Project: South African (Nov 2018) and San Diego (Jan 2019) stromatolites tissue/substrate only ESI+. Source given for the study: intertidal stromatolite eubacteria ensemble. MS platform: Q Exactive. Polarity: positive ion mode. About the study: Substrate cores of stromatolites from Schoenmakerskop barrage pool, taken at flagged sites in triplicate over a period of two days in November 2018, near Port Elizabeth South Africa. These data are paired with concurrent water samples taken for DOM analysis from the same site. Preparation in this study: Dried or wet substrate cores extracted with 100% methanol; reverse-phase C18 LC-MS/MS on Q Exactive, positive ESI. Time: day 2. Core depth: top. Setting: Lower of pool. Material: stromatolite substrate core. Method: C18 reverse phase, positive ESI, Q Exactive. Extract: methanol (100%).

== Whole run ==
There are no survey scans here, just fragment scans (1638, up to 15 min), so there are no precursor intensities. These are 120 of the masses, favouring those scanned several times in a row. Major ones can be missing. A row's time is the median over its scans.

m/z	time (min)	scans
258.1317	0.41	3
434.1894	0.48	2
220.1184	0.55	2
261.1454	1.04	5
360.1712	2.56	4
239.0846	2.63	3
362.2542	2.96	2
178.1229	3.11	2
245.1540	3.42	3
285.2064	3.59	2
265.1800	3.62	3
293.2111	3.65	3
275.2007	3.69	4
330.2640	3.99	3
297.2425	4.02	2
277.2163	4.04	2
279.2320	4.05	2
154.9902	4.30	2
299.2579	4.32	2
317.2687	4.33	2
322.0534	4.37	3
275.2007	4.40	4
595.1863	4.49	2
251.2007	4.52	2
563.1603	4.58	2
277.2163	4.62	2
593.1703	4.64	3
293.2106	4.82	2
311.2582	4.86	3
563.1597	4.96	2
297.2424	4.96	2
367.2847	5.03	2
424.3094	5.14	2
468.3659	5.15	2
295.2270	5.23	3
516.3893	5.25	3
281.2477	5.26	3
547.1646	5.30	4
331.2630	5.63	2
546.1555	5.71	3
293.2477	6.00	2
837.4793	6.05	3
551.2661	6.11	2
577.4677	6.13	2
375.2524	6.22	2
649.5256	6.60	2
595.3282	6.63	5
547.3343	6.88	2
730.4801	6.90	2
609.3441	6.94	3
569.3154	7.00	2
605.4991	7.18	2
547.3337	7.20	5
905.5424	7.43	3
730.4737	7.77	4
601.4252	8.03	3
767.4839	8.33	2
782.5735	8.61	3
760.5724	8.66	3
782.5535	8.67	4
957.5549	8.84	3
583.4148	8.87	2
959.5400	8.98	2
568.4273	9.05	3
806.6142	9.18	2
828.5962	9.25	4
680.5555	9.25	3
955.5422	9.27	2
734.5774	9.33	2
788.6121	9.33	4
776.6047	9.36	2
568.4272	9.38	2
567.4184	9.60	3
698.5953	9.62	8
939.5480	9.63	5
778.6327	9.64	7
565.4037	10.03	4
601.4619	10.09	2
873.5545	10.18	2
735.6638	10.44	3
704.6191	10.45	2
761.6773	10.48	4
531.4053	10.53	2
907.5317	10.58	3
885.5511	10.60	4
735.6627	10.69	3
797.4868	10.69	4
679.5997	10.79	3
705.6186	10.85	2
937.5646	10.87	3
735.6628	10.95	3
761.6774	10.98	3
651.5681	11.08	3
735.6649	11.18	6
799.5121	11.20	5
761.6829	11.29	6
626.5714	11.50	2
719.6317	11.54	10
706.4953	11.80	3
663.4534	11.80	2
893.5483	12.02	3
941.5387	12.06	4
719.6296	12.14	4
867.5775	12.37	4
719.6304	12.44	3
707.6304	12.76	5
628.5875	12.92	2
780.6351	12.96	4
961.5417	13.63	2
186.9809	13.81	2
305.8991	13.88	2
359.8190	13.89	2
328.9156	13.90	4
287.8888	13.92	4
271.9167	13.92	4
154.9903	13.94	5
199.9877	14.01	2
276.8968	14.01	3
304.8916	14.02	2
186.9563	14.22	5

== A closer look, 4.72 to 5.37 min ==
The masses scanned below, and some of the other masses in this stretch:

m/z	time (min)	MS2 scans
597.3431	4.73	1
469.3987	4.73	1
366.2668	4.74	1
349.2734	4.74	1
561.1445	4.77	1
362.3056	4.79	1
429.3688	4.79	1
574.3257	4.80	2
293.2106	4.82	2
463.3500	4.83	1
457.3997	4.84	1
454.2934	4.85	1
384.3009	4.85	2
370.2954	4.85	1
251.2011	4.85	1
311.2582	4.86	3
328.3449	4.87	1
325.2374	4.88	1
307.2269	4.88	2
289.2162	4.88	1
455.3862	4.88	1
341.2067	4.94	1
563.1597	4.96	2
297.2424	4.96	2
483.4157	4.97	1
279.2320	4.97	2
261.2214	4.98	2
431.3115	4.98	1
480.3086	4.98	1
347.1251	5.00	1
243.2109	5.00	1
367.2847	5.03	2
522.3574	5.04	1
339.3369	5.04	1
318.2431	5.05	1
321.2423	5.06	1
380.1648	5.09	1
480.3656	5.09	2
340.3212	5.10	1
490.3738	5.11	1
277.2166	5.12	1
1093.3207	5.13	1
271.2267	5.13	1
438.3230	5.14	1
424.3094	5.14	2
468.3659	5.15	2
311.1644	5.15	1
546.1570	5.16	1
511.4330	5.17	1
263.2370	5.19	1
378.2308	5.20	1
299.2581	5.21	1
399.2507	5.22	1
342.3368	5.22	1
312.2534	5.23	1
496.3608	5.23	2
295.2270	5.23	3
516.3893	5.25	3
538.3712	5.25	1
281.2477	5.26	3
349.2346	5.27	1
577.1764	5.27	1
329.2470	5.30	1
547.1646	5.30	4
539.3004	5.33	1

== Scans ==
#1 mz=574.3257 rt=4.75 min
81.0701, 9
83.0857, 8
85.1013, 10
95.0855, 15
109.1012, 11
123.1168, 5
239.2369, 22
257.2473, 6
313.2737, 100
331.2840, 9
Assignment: Tentatively the lipid SQMG 16:0 (C25H48O11S, [M+NH4]+).
Annotated peaks: 81.0701 = C6H9+; 83.0857 = C6H11+; 85.1013 = C6H13+; 95.0855 = C7H11+; 109.1012 = C8H13+; 123.1168 = C9H15+; 239.2369 = C16H31O+; 257.2473 = C16H33O2+; 313.2737 = C19H37O3+; 331.2840 = C19H39O4+

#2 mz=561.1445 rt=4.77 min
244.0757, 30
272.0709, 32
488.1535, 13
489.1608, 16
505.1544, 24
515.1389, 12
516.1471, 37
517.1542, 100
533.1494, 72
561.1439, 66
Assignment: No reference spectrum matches. Candidate ion formulas, none certain: C36H21N2O5+ 0.27. Neutral losses: CO to 533.1494, CO2 to 517.1542, CH2O2 to 515.1389.

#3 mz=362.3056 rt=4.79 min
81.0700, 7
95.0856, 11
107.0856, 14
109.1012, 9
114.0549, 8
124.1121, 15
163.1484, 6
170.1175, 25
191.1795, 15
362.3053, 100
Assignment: Composition C23H40NO2+; not identified further.
Annotated peaks: 81.0700 = C6H9+; 95.0856 = C7H11+; 107.0856 = C8H11+; 109.1012 = C8H13+; 114.0549 = C5H8NO2+; 124.1121 = C8H14N+; 163.1484 = C12H19+ loss of C11H21NO2; 170.1175 = C9H16NO2+ loss of C14H24; 191.1795 = C14H23+ loss of C9H17NO2; 362.3053 = C23H40NO2+ precursor

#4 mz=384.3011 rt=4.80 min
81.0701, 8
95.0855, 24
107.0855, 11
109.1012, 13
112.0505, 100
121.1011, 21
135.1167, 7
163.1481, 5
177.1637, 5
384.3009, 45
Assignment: C24H38N3O+; most likely C24H37N3O as [M+H]+. No structure assigned.
Annotated peaks: 81.0701 = C6H9+; 95.0855 = C7H11+; 107.0855 = C8H11+; 109.1012 = C8H13+; 112.0505 = C4H6N3O+; 121.1011 = C9H13+; 135.1167 = C10H15+; 163.1481 = C12H19+; 177.1637 = C13H21+; 384.3009 = C24H38N3O+ precursor

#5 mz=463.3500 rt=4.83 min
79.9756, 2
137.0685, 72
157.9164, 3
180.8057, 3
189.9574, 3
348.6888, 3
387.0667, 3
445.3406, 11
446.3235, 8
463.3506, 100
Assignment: C25H48N2NaO4+; most likely C25H48N2O4 as [M+Na]+. No structure assigned. Likely class: Carboxylic acids and derivatives.
Annotated peaks: 137.0685 = C5H10N2NaO+; 445.3406 = C25H46N2NaO3+ loss of H2O; 446.3235 = C25H45NNaO4+ loss of NH3; 463.3506 = C25H48N2NaO4+ precursor

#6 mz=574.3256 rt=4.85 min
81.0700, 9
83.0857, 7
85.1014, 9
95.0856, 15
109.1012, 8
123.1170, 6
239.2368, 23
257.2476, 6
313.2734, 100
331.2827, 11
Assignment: Tentatively the lipid SQMG 16:0 (C25H48O11S, [M+NH4]+).
Annotated peaks: 81.0700 = C6H9+; 83.0857 = C6H11+; 85.1014 = C6H13+; 95.0856 = C7H11+; 109.1012 = C8H13+; 123.1170 = C9H15+; 239.2368 = C16H31O+; 257.2476 = C16H33O2+; 313.2734 = C19H37O3+

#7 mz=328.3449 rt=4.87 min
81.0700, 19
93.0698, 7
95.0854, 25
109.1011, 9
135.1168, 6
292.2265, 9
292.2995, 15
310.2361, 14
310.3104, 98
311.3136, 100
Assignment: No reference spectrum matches. No confident formula. Low-mass fragments fit 109.1011 C8H13+, 95.0854 C7H11+, 93.0698 C7H9+, 81.0700 C6H9+.

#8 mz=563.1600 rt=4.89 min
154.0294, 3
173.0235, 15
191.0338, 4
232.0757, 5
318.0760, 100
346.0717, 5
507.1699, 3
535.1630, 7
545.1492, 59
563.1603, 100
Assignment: Tentative composition C36H23N2O5+.
Annotated peaks: 232.0757 = C16H10NO+; 318.0760 = C19H12NO4+; 346.0717 = C20H12NO5+; 545.1492 = C36H21N2O4+ loss of H2O; 563.1603 = C36H23N2O5+ precursor

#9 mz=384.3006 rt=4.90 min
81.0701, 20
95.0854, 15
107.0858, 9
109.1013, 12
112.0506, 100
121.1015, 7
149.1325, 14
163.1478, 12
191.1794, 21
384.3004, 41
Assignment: C24H38N3O+; most likely C24H37N3O as [M+H]+. No structure assigned.
Annotated peaks: 81.0701 = C6H9+; 95.0854 = C7H11+; 107.0858 = C8H11+; 109.1013 = C8H13+; 112.0506 = C4H6N3O+; 121.1015 = C9H13+; 149.1325 = C11H17+; 163.1478 = C12H19+; 191.1794 = C14H23+ loss of C10H15N3O; 384.3004 = C24H38N3O+ precursor

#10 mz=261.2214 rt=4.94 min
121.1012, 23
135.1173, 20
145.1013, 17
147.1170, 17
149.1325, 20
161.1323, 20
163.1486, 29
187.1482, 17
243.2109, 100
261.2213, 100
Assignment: Composition C18H29O+; not identified further.
Annotated peaks: 121.1012 = C9H13+ loss of C9H16O; 135.1173 = C10H15+ loss of C8H14O; 145.1013 = C11H13+ loss of C7H16O; 147.1170 = C11H15+ loss of C7H14O; 149.1325 = C11H17+ loss of C7H12O; 161.1323 = C12H17+ loss of C6H12O; 163.1486 = C12H19+ loss of C6H10O; 187.1482 = C14H19+ loss of C4H10O; 243.2109 = C18H27+ loss of H2O; 261.2213 = C18H29O+ precursor

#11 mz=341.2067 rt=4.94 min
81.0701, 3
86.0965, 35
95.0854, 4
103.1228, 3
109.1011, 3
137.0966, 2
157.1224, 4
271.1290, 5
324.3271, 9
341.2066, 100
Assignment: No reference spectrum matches. Candidate ion formulas, none certain: C17H29N2O5+ 0.23. Low-mass fragments fit 157.1224 C9H17O2+, 137.0966 C9H13O+, 109.1011 C8H13+, 103.1228 C5H15N2+, 95.0854 C7H11+, 86.0965 C5H12N+, 81.0701 C6H9+. Commonly read as 86.0965 (leucine or isoleucine immonium), though other structures fit.

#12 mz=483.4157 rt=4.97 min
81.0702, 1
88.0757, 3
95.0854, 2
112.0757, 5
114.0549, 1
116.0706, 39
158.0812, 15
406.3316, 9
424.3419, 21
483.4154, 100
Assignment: Tentative composition C28H55N2O4+. Likely class: Carboxylic acids and derivatives.
Annotated peaks: 88.0757 = C4H10NO+; 95.0854 = C7H11+; 112.0757 = C6H10NO+; 116.0706 = C5H10NO2+; 158.0812 = C7H12NO3+; 406.3316 = C25H44NO3+; 424.3419 = C25H46NO4+ loss of C3H9N; 483.4154 = C28H55N2O4+ precursor

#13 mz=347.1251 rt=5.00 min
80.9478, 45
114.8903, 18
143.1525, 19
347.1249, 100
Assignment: Tentative composition C20H20NaO4+.

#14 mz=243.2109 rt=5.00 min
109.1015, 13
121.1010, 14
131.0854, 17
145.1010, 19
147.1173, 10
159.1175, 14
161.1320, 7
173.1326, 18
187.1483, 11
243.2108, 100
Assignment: Composition C18H27+; not identified further.
Annotated peaks: 109.1015 = C8H13+ loss of C10H14; 121.1010 = C9H13+ loss of C9H14; 131.0854 = C10H11+ loss of C8H16; 145.1010 = C11H13+ loss of C7H14; 147.1173 = C11H15+ loss of C7H12; 159.1175 = C12H15+ loss of C6H12; 161.1320 = C12H17+ loss of C6H10; 173.1326 = C13H17+ loss of C5H10; 187.1483 = C14H19+ loss of C4H8; 243.2108 = C18H27+ precursor

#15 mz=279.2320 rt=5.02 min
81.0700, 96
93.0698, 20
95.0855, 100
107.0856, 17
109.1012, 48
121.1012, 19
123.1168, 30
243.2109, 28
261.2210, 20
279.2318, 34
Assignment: Level 3: C18H30O2 | [M+H]+ | FA 18:3 or isomer. The chain is known only by its carbons and double bonds.
Annotated peaks: 81.0700 = C6H9+ loss of C12H22O2; 93.0698 = C7H9+ loss of C11H22O2; 95.0855 = C7H11+ loss of C11H20O2; 107.0856 = C8H11+ loss of C10H20O2; 109.1012 = C8H13+ loss of C10H18O2; 121.1012 = C9H13+ loss of C9H18O2; 123.1168 = C9H15+ loss of C9H16O2; 243.2109 = C18H27+ loss of 2 H2O; 261.2210 = C18H29O+ loss of H2O; 279.2318 = C18H31O2+ precursor

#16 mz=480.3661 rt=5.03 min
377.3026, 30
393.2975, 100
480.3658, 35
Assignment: Tentative composition C26H51NNaO5+. A better scan would help confirm this.
Annotated peaks: 377.3026 = C22H42NaO3+ loss of C4H9NO2; 393.2975 = C22H42NaO4+ loss of C4H9NO; 480.3658 = C26H51NNaO5+ precursor

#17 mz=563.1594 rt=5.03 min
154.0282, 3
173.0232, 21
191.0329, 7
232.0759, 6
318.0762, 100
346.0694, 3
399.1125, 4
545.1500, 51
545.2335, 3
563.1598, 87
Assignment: Tentative composition C36H23N2O5+.
Annotated peaks: 191.0329 = C10H7O4+; 232.0759 = C16H10NO+; 318.0762 = C19H12NO4+; 399.1125 = C27H15N2O2+ loss of C9H8O3; 545.1500 = C36H21N2O4+ loss of H2O; 563.1598 = C36H23N2O5+ precursor

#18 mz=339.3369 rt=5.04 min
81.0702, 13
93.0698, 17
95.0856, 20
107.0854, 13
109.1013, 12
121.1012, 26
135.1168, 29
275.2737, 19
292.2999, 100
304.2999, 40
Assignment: C21H43N2O+; most likely C21H42N2O as [M+H]+. No structure assigned.
Annotated peaks: 81.0702 = C6H9+; 93.0698 = C7H9+; 95.0856 = C7H11+; 107.0854 = C8H11+; 109.1013 = C8H13+; 121.1012 = C9H13+; 135.1168 = C10H15+; 275.2737 = C20H35+; 292.2999 = C20H38N+ loss of CH5NO; 304.2999 = C21H38N+ loss of H2O + NH3

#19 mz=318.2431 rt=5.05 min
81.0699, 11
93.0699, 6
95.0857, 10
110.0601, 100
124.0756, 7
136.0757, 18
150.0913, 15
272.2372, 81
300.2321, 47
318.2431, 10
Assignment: C20H32NO2+; most likely C20H31NO2 as [M+H]+. No structure assigned.
Annotated peaks: 81.0699 = C6H9+; 93.0699 = C7H9+; 95.0857 = C7H11+; 110.0601 = C6H8NO+; 124.0756 = C7H10NO+ loss of C13H22O; 136.0757 = C8H10NO+ loss of C12H22O; 150.0913 = C9H12NO+ loss of C11H20O; 272.2372 = C19H30N+ loss of CH2O2; 300.2321 = C20H30NO+ loss of H2O; 318.2431 = C20H32NO2+ precursor

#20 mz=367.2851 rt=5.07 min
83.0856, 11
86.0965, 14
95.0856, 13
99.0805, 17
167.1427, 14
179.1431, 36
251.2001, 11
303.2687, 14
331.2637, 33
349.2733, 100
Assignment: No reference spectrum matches. No confident formula. Neutral losses: H2O to 349.2733, 2 H2O to 331.2637, CH2O2 + H2O to 303.2687. Low-mass fragments fit 167.1427 C11H19O+, 99.0805 C6H11O+, 95.0856 C7H11+, 86.0965 C5H12N+, 83.0856 C6H11+.

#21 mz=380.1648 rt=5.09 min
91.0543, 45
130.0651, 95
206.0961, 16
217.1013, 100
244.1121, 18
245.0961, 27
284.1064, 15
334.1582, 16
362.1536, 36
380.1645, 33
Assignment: C26H22NO2+; most likely C26H21NO2 as [M+H]+. No structure assigned.
Annotated peaks: 91.0543 = C7H7+; 130.0651 = C9H8N+; 206.0961 = C15H12N+ loss of C11H10O2; 217.1013 = C17H13+ loss of C9H9NO2; 244.1121 = C18H14N+ loss of C8H8O2; 245.0961 = C18H13O+ loss of C8H9NO; 284.1064 = C20H14NO+ loss of C6H8O; 334.1582 = C25H20N+ loss of CH2O2; 362.1536 = C26H20NO+ loss of H2O; 380.1645 = C26H22NO2+ precursor

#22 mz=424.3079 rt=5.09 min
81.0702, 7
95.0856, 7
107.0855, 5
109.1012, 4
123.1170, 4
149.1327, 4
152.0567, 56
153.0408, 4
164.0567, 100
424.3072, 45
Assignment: Tentative composition C25H38N5O+.
Annotated peaks: 81.0702 = C6H9+; 95.0856 = C7H11+; 107.0855 = C8H11+; 109.1012 = C8H13+; 152.0567 = C5H6N5O+; 164.0567 = C6H6N5O+; 424.3072 = C25H38N5O+ precursor
Possible structures for C25H37N5O [M+H]+ (probability): C=C1CCCC2C1(C)CCC(C)C2(C)CCC1(C)CCn2cnc3ncnc(c32)N1O: 0.17; C=C1CCC2C(C)(C)CCCC2(C)C1CCC(C)=CCn1c(=O)[nH]c2ncnc(N)c21 (in silico): 0.06; other: 0.77

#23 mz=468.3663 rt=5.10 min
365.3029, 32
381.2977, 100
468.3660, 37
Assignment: Tentative composition C25H51NNaO5+. A better scan would help confirm this.
Annotated peaks: 365.3029 = C21H42NaO3+ loss of C4H9NO2; 381.2977 = C21H42NaO4+ loss of C4H9NO; 468.3660 = C25H51NNaO5+ precursor

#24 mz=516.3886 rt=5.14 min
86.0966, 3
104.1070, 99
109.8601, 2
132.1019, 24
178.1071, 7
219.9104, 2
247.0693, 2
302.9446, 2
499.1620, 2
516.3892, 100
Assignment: [M+H]+ of C28H53NO7; a weak lead is LDGCC 18:1, CCCCCCCCC=CCCCCCCCC(=O)OCC(O)COC(OCC[N+](C)(C)C)C(=O)[O-] or something close to it.
Annotated peaks: 104.1070 = C5H14NO+; 132.1019 = C6H14NO2+; 178.1071 = C7H16NO4+; 516.3892 = C28H54NO7+ precursor

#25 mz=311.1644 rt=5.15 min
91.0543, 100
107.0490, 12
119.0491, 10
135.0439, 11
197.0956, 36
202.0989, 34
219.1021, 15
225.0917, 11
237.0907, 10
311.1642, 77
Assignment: Composition C20H23O3+; not identified further.
Annotated peaks: 91.0543 = C7H7+; 107.0490 = C7H7O+; 119.0491 = C8H7O+ loss of C12H16O2; 135.0439 = C8H7O2+ loss of C12H16O; 197.0956 = C14H13O+ loss of C6H10O2; 202.0989 = C13H14O2+•; 219.1021 = C13H15O3+ loss of C7H8; 225.0917 = C15H13O2+ loss of C5H10O; 237.0907 = C16H13O2+ loss of C4H10O; 311.1642 = C20H23O3+ precursor

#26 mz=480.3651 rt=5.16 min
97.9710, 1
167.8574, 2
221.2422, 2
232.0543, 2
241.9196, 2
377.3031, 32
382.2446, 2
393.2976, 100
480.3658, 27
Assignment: Tentative composition C26H51NNaO5+. A better scan would help confirm this.
Annotated peaks: 377.3031 = C22H42NaO3+ loss of C4H9NO2; 393.2976 = C22H42NaO4+ loss of C4H9NO; 480.3658 = C26H51NNaO5+ precursor

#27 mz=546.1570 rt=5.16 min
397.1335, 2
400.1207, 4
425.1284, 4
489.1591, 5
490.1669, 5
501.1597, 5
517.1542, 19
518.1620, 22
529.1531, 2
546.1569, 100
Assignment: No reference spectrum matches. Candidate ion formulas, none certain: C21H28N3O14+ 0.41. Neutral losses: CO to 518.1620.

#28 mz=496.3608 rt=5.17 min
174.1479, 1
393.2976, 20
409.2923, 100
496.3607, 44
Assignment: Tentative composition C26H51NNaO6+. A better scan would help confirm this.
Annotated peaks: 393.2976 = C22H42NaO4+ loss of C4H9NO2; 409.2923 = C22H42NaO5+ loss of C4H9NO; 496.3607 = C26H51NNaO6+ precursor

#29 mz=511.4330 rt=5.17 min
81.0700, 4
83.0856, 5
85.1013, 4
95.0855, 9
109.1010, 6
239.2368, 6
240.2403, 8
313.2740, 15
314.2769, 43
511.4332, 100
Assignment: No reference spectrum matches. No confident formula. Low-mass fragments fit 109.1010 C8H13+, 95.0855 C7H11+, 85.1013 C6H13+, 83.0856 C6H11+, 81.0700 C6H9+.

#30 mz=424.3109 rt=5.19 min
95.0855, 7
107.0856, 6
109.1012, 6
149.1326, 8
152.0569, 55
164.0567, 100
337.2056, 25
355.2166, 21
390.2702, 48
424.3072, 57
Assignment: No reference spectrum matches. No confident formula. Low-mass fragments fit 164.0567 C6H6N5O+, 149.1326 C11H17+, 109.1012 C8H13+, 107.0856 C8H11+, 95.0855 C7H11+.

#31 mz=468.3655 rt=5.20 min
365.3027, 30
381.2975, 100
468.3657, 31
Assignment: Tentative composition C25H51NNaO5+. A better scan would help confirm this.
Annotated peaks: 365.3027 = C21H42NaO3+ loss of C4H9NO2; 381.2975 = C21H42NaO4+ loss of C4H9NO; 468.3657 = C25H51NNaO5+ precursor

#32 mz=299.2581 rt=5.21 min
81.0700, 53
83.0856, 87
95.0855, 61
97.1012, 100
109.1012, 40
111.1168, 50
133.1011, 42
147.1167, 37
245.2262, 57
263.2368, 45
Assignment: C18H35O3+; most likely C18H34O3 as [M+H]+. No structure assigned.
Annotated peaks: 81.0700 = C6H9+; 83.0856 = C6H11+; 95.0855 = C7H11+; 97.1012 = C7H13+; 109.1012 = C8H13+ loss of C10H22O3; 111.1168 = C8H15+ loss of C10H20O3; 133.1011 = C10H13+; 147.1167 = C11H15+; 245.2262 = C18H29+ loss of 3 H2O; 263.2368 = C18H31O+ loss of 2 H2O
Possible structures for C18H34O3 [M+H]+ (probability): FA 18:1+1O, CCCCCCCCC1OC1CCCCCCCC(=O)O: 0.15; 10-Oxooctadecanoic acid, CCCCCCCCC(=O)CCCCCCCCC(=O)O: 0.05; 12-Oxooctadecanoic acid, CCCCCCC(=O)CCCCCCCCCCC(=O)O: 0.04; other: 0.76

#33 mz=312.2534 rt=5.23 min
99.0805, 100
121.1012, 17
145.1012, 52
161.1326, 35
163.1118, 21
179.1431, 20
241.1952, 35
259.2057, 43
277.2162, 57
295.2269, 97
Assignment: Composition C18H34NO3+; not identified further.
Annotated peaks: 99.0805 = C6H11O+; 121.1012 = C9H13+ loss of C9H21NO3; 145.1012 = C11H13+; 161.1326 = C12H17+; 163.1118 = C11H15O+; 179.1431 = C12H19O+ loss of C6H15NO2; 241.1952 = C18H25+; 259.2057 = C18H27O+ loss of 2 H2O + NH3; 277.2162 = C18H29O2+ loss of H2O + NH3; 295.2269 = C18H31O3+ loss of NH3

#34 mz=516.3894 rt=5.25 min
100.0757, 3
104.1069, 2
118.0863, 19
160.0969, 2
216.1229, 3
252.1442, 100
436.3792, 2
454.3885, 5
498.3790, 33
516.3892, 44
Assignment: [M+H]+ of C28H53NO7; a weak lead is LDGCC 18:1, CCCCCCCCC=CCCCCCCCC(=O)OCC(O)COC(OCC[N+](C)(C)C)C(=O)[O-] or something close to it.
Annotated peaks: 118.0863 = C5H12NO2+; 252.1442 = C10H22NO6+; 454.3885 = C27H52NO4+ loss of CH2O3; 498.3790 = C28H52NO6+ loss of H2O; 516.3892 = C28H54NO7+ precursor
Possible structures for C28H53NO7 [M+H]+ (probability): LDGCC 18:1, CCCCCCCCC=CCCCCCCCC(=O)OCC(O)COC(OCC[N+](C)(C)C)C(=O)[O-]: 0.28; other: 0.72

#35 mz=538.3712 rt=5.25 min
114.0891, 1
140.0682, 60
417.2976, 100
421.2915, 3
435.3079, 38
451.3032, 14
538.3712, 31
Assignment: Appears at about the same time as scan 24, and together they fit one molecule, C28H53NO7, as [M+H]+ there and [M+Na]+ here. That would make the ion C28H53NNaO7+.
Annotated peaks: 140.0682 = C5H11NNaO2+; 417.2976 = C24H42NaO4+ loss of C4H11NO3; 435.3079 = C24H44NaO5+ loss of C4H9NO2; 451.3032 = C24H44NaO6+ loss of C4H9NO; 538.3712 = C28H53NNaO7+ precursor

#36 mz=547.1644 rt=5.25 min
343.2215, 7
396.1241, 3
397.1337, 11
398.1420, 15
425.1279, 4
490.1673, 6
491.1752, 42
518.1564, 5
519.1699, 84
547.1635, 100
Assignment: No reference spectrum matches. Candidate ion formulas, none certain: C28H27N4O6S+ 0.12. Neutral losses: CO to 519.1699.

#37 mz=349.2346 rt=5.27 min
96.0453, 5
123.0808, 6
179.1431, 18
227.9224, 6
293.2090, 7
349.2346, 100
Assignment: Tentative composition C19H34NaO4+. This ion alone may not settle the call.
Annotated peaks: 123.0808 = C8H11O+; 179.1431 = C12H19O+ loss of C7H15NaO3; 293.2090 = C16H30NaO3+ loss of C3H4O; 349.2346 = C19H34NaO4+ precursor

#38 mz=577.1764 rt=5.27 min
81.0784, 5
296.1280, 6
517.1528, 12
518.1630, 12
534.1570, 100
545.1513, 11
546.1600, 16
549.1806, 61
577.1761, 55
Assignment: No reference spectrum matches. No confident formula. Neutral losses: CO to 549.1806, CH4O to 545.1513.

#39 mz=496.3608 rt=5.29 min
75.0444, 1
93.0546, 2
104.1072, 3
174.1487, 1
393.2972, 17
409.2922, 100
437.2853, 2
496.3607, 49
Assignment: Tentative composition C26H51NNaO6+. A better scan would help confirm this.
Annotated peaks: 393.2972 = C22H42NaO4+ loss of C4H9NO2; 409.2922 = C22H42NaO5+ loss of C4H9NO; 496.3607 = C26H51NNaO6+ precursor

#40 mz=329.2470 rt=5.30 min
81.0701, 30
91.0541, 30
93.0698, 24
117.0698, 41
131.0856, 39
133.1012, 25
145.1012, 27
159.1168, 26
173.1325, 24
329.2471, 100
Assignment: Composition C22H33O2+; not identified further.
Annotated peaks: 81.0701 = C6H9+; 91.0541 = C7H7+; 93.0698 = C7H9+; 117.0698 = C9H9+; 131.0856 = C10H11+ loss of C12H22O2; 133.1012 = C10H13+ loss of C12H20O2; 145.1012 = C11H13+ loss of C11H20O2; 159.1168 = C12H15+ loss of C10H18O2; 173.1325 = C13H17+ loss of C9H16O2; 329.2471 = C22H33O2+ precursor

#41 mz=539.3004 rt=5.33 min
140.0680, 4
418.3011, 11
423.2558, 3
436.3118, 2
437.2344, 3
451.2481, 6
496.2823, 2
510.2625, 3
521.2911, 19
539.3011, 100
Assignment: Tentative composition C32H43O7+.
Annotated peaks: 451.2481 = C28H35O5+ loss of C4H8O2; 510.2625 = C30H38O7+•; 521.2911 = C32H41O6+ loss of H2O; 539.3011 = C32H43O7+ precursor

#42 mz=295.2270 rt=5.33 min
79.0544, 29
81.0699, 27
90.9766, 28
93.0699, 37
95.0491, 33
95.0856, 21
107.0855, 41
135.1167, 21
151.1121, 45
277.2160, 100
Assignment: C18H31O3+; most likely C18H30O3 as [M+H]+. No structure assigned. Likely class: Fatty Acyls.
Annotated peaks: 79.0544 = C6H7+; 81.0699 = C6H9+; 93.0699 = C7H9+; 95.0491 = C6H7O+; 95.0856 = C7H11+; 107.0855 = C8H11+ loss of C10H20O3; 135.1167 = C10H15+ loss of C8H16O3; 151.1121 = C10H15O+ loss of C8H16O2; 277.2160 = C18H29O2+ loss of H2O

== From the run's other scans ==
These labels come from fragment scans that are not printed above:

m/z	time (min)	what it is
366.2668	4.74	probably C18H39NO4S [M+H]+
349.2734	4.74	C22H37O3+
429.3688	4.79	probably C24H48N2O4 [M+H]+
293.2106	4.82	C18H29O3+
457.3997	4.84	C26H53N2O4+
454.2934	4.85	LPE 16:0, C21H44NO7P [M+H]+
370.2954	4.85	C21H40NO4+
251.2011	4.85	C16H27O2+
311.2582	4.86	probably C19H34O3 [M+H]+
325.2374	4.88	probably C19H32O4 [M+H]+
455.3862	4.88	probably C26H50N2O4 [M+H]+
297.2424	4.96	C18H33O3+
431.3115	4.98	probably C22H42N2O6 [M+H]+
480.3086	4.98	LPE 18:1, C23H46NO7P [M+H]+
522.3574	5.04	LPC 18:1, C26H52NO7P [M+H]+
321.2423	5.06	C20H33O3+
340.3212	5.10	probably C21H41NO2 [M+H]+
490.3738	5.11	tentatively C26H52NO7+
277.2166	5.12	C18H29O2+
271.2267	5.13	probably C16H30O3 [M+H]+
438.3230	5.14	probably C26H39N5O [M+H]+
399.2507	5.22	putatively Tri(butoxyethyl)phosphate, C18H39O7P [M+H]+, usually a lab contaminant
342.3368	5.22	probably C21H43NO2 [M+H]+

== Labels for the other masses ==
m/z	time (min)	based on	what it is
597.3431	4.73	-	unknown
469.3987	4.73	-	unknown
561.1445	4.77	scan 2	unknown
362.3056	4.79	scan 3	C23H40NO2+
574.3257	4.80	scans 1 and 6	tentatively SQMG 16:0, C25H48O11S [M+NH4]+
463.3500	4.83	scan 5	probably C25H48N2O4 [M+Na]+
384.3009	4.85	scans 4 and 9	probably C24H37N3O [M+H]+
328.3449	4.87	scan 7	unknown
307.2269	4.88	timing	probably [M+H-H2O]+ of the molecule that gives 325.2374 (C19H32O4)
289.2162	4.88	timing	probably [M+H-2H2O]+ of the molecule that gives 325.2374 (C19H32O4)
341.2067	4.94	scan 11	unknown
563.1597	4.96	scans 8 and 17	tentatively C36H23N2O5+
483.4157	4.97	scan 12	tentatively C28H55N2O4+
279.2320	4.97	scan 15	tentatively FA 18:3 or an isomer, C18H30O2 [M+H]+
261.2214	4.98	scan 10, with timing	probably [M+H-H2O]+ of the molecule that gives 279.2320 (tentatively FA 18:3 or an isomer)
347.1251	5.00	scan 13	tentatively C20H20NaO4+
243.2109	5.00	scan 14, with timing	probably [M+H-2H2O]+ of the molecule that gives 279.2320 (tentatively FA 18:3 or an isomer)
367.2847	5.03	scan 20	unknown
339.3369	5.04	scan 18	probably C21H42N2O [M+H]+
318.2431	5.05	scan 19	probably C20H31NO2 [M+H]+
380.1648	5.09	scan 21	probably C26H21NO2 [M+H]+
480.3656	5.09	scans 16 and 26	tentatively C26H51NNaO5+
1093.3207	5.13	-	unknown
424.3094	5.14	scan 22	tentatively C25H38N5O+
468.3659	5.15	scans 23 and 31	tentatively C25H51NNaO5+
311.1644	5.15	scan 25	C20H23O3+
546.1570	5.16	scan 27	unknown
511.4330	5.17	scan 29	unknown
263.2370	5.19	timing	probably [M+H-2H2O]+ of the molecule that gives 299.2581 (C18H34O3)
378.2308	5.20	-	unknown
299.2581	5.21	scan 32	probably C18H34O3 [M+H]+
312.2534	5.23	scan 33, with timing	probably [M+NH4]+ of the molecule that gives 295.2270 (C18H30O3)
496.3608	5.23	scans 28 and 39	tentatively C26H51NNaO6+
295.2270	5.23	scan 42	probably C18H30O3 [M+H]+
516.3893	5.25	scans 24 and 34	tentatively LDGCC 18:1 or an isomer, C28H53NO7 [M+H]+
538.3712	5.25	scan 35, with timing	probably [M+Na]+ of the molecule that gives 516.3893 (tentatively LDGCC 18:1 or an isomer)
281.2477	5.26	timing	probably [M+H-H2O]+ of the molecule that gives 299.2581 (C18H34O3)
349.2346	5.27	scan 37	tentatively C19H34NaO4+
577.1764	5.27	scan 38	unknown
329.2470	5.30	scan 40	C22H33O2+
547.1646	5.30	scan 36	unknown
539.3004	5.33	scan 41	tentatively C32H43O7+

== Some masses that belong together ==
- At 4.88 min, 3 masses probably come from one molecule, C19H32O4: 325.2374 [M+H]+, 307.2269 [M+H-H2O]+ and 289.2162 [M+H-2H2O]+.
- At 4.97 min, 3 masses probably come from one molecule, tentatively FA 18:3 or an isomer (C18H30O2): 279.2320 [M+H]+, 261.2214 [M+H-H2O]+ and 243.2109 [M+H-2H2O]+.
- At 5.21 min, 3 masses probably come from one molecule, C18H34O3: 299.2581 [M+H]+, 281.2477 [M+H-H2O]+ and 263.2370 [M+H-2H2O]+.
- At 5.23 min, 2 masses probably come from one molecule, C18H30O3: 295.2270 [M+H]+ and 312.2534 [M+NH4]+.
- At 5.25 min, 2 masses probably come from one molecule, tentatively LDGCC 18:1 or an isomer (C28H53NO7): 516.3893 [M+H]+ and 538.3712 [M+Na]+.